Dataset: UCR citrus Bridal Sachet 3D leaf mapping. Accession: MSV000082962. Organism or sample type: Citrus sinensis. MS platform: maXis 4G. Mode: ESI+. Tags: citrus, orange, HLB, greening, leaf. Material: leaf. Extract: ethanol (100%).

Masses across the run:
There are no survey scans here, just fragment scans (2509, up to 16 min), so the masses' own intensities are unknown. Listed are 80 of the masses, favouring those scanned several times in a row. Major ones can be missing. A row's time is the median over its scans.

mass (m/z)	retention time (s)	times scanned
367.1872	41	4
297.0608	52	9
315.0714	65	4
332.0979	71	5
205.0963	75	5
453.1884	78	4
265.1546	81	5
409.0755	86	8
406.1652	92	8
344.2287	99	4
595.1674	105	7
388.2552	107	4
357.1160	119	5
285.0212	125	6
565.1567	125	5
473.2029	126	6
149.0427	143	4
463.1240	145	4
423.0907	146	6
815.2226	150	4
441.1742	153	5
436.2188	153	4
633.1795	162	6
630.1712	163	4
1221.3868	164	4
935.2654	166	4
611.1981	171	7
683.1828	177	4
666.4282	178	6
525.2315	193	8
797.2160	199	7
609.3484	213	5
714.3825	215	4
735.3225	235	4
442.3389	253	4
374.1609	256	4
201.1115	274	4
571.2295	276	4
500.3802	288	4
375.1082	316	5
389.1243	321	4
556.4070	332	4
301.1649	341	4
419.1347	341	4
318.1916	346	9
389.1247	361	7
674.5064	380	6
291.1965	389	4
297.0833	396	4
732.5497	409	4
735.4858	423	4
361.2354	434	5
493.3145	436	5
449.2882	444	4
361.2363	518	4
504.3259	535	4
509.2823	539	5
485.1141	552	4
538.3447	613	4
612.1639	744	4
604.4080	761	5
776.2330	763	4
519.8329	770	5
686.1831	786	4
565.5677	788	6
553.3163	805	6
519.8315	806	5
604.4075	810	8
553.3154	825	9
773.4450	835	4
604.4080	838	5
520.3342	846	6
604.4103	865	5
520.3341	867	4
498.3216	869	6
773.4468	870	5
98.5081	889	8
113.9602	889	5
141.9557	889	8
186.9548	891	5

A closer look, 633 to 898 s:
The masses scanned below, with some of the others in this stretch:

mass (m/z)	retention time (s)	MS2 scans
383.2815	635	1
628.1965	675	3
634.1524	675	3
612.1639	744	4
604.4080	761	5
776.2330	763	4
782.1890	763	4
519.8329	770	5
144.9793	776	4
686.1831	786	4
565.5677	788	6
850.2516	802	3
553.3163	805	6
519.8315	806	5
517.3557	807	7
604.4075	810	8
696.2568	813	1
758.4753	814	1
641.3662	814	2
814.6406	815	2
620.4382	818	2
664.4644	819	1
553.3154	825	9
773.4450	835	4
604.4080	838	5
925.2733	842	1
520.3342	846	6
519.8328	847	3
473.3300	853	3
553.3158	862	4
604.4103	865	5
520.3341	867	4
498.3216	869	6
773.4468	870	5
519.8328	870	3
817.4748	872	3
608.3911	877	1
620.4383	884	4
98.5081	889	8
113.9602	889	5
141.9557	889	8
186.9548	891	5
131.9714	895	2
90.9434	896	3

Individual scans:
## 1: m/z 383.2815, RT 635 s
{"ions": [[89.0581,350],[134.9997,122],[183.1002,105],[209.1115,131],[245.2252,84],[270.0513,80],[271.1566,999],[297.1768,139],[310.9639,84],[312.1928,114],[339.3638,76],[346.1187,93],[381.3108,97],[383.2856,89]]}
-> Ion formula C22H39O5+; adduct and structure open. A better scan would help confirm this.

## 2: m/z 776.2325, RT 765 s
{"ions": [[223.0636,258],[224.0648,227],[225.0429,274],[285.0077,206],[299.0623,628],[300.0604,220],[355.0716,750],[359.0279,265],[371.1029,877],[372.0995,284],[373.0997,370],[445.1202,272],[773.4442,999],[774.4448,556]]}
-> Reads as siloxane background ion.

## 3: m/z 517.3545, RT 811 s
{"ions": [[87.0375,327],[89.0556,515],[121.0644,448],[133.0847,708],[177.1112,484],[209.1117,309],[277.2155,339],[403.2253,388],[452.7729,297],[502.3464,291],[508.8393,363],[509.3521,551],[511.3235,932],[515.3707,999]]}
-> Best ion formula, uncertain: C28H51O8+. What was isolated is the M+2 isotope of that ion.

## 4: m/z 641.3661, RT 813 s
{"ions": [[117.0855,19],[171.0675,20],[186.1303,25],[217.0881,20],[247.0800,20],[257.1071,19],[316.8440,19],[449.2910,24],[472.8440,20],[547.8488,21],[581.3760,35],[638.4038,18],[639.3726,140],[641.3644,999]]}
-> Ion formula C32H58KO10+; adduct and structure open. Another ion of the same compound would help confirm this.

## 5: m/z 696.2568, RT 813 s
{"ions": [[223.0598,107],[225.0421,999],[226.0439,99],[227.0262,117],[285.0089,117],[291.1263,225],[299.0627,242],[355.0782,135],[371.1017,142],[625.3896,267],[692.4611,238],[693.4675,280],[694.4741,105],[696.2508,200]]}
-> Reads as siloxane background ion. A better scan would help confirm this.

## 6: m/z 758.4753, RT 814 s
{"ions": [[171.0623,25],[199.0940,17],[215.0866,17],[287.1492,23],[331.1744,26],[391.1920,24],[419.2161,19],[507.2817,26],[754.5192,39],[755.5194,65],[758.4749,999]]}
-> Best ion formula, uncertain: C32H72NO18+. Another ion of the same compound would help confirm this.

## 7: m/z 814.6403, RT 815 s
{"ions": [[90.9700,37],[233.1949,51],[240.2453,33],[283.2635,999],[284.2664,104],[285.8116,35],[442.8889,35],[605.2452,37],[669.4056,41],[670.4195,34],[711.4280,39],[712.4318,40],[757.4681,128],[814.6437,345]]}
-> Ion C46H88NO10+, likely [M+NH4]+ of C46H84O10; structure open. A better scan would help confirm this.
Assigned peaks:
283.2635 C18H35O2+
814.6437 C46H88NO10+ precursor
Chance of each structure for C46H84O10 [M+NH4]+:
CCCCCCCCCCCCCCCC(=O)OCCOCCOCCOCCOCCOCCOCCOCCOc1ccc(CCCCCCCC)cc1, p=0.40
none of these, p=0.60

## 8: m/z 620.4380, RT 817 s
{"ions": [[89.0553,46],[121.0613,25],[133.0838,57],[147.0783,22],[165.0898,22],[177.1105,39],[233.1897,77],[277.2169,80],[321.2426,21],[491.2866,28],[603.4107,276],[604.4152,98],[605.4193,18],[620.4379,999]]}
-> [M+NH4]+ of C32H58O10; best candidate, uncertain: Igepal CA, CC(C)(C)CC(C)(C)c1ccc(OCCOCCOCCOCCOCCOCCOCCOCCOCCO)cc1. Class: Benzene and substituted derivatives.
Assigned peaks:
165.0898 C10H13O2+
177.1105 C8H17O4+
233.1897 C16H25O+
277.2169 C18H29O2+
321.2426 C20H33O3+
491.2866 C24H43O10+
603.4107 C32H59O10+
620.4379 C32H62NO10+ precursor
Chance of each structure for C32H58O10 [M+NH4]+:
Igepal CA, CC(C)(C)CC(C)(C)c1ccc(OCCOCCOCCOCCOCCOCCOCCOCCOCCO)cc1, p=0.60
CCCCCCCCc1ccc(OCCOCCOCCOCCOCCOCCOCCOCCOCCO)cc1, p=0.13
none of these, p=0.27

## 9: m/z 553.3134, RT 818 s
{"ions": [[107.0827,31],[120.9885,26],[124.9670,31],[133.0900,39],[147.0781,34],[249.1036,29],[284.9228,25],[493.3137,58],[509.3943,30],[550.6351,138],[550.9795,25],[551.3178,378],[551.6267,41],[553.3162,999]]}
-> Ion formula C28H50KO8+; adduct and structure open. Another ion of the same compound would help confirm this.

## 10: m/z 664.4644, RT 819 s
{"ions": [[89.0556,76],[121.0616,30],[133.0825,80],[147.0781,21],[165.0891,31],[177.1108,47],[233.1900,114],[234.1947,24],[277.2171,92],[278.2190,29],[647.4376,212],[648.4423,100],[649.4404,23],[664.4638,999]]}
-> [M+NH4]+ of C34H62O11; best candidate, uncertain: Oxtoxynol-10, CC(C)(C)CC(C)(C)c1ccc(OCCOCCOCCOCCOCCOCCOCCOCCOCCOCCO)cc1. Class: Benzene and substituted derivatives.
Assigned peaks:
165.0891 C10H13O2+
177.1108 C8H17O4+
233.1900 C16H25O+
277.2171 C18H29O2+
647.4376 C34H63O11+
664.4638 C34H66NO11+ precursor
Chance of each structure for C34H62O11 [M+NH4]+:
Oxtoxynol-10, CC(C)(C)CC(C)(C)c1ccc(OCCOCCOCCOCCOCCOCCOCCOCCOCCOCCO)cc1, p=0.60
CCCCCCCCc1ccc(OCCOCCOCCOCCOCCOCCOCCOCCOCCOCCO)cc1, p=0.10
CCCCCC(C)(C)c1ccc(OCCOCCOCCOCCOCCOCCOCCOCCOCCOCCO)cc1, p=0.04
none of these, p=0.26

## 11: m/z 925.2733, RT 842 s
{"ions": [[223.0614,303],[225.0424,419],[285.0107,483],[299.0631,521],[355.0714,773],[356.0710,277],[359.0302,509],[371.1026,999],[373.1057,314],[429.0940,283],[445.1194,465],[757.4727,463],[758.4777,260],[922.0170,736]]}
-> Reads as siloxane background ion.

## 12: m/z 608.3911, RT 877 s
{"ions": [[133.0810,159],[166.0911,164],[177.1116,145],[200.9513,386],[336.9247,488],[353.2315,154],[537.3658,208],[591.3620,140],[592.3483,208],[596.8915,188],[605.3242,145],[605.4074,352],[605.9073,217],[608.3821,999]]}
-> Best ion formula, uncertain: C26H58NO14+. A better scan would help confirm this. Some main peaks are unassigned, so the spectrum may be mixed.

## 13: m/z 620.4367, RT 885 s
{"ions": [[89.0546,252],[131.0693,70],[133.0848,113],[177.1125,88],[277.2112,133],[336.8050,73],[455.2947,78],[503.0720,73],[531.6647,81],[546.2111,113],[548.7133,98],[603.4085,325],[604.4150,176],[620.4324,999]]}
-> Best ion formula, uncertain: C32H62NO10+.

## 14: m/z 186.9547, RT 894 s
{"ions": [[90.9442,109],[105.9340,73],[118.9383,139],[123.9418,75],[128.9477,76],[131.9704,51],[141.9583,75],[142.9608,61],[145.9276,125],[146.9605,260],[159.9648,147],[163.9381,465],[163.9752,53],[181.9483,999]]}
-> Reads as inorganic or metal-containing ion.

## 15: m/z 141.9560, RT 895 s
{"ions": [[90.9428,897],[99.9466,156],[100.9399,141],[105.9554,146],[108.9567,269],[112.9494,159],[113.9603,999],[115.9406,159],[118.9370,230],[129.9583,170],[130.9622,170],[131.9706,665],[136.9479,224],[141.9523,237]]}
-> Reads as inorganic or metal-containing ion.

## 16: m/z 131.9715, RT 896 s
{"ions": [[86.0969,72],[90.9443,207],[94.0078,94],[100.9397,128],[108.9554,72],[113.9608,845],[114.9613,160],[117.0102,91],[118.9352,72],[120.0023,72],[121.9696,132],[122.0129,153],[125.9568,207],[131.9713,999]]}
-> Reads as inorganic or metal-containing ion. A better scan would help confirm this.

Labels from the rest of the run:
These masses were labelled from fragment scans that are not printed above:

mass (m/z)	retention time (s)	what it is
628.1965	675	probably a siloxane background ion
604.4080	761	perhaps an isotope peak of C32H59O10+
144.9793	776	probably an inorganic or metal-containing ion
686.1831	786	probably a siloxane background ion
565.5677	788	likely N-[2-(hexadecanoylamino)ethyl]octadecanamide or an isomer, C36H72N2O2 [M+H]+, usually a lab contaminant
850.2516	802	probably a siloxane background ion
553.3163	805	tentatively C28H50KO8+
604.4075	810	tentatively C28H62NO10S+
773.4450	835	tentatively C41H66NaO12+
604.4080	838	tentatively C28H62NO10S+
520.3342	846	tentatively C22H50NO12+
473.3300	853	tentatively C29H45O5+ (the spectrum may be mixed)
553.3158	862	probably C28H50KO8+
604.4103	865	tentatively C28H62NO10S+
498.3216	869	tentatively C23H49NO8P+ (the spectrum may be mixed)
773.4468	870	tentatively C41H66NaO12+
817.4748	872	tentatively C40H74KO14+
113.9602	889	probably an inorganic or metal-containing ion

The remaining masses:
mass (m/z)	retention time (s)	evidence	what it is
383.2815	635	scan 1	probably C22H39O5+
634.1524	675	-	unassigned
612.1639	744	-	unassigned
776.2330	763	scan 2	probably a siloxane background ion
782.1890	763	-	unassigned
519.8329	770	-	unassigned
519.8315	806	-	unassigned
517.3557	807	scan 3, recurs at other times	perhaps an isotope peak of C28H51O8+ (perhaps background, or a peak's tail)
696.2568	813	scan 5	probably a siloxane background ion
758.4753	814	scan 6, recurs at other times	tentatively C32H72NO18+ (perhaps background, or a peak's tail)
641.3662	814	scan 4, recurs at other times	probably C32H58KO10+ (perhaps background, or a peak's tail)
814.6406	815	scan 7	probably C46H84O10 [M+NH4]+
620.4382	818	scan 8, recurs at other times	tentatively Igepal CA, C32H58O10 [M+NH4]+, usually a lab contaminant (perhaps background, or a peak's tail)
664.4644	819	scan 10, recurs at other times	tentatively Oxtoxynol-10, C34H62O11 [M+NH4]+, usually a lab contaminant (perhaps background, or a peak's tail)
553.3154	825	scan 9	probably C28H50KO8+
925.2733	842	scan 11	probably a siloxane background ion
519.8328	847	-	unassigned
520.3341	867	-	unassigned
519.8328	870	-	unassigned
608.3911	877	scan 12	tentatively C26H58NO14+ (the spectrum may be mixed)
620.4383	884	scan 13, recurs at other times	tentatively C32H62NO10+ (perhaps background, or a peak's tail)
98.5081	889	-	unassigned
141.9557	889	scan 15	probably an inorganic or metal-containing ion
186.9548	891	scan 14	probably an inorganic or metal-containing ion
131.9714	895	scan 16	probably an inorganic or metal-containing ion
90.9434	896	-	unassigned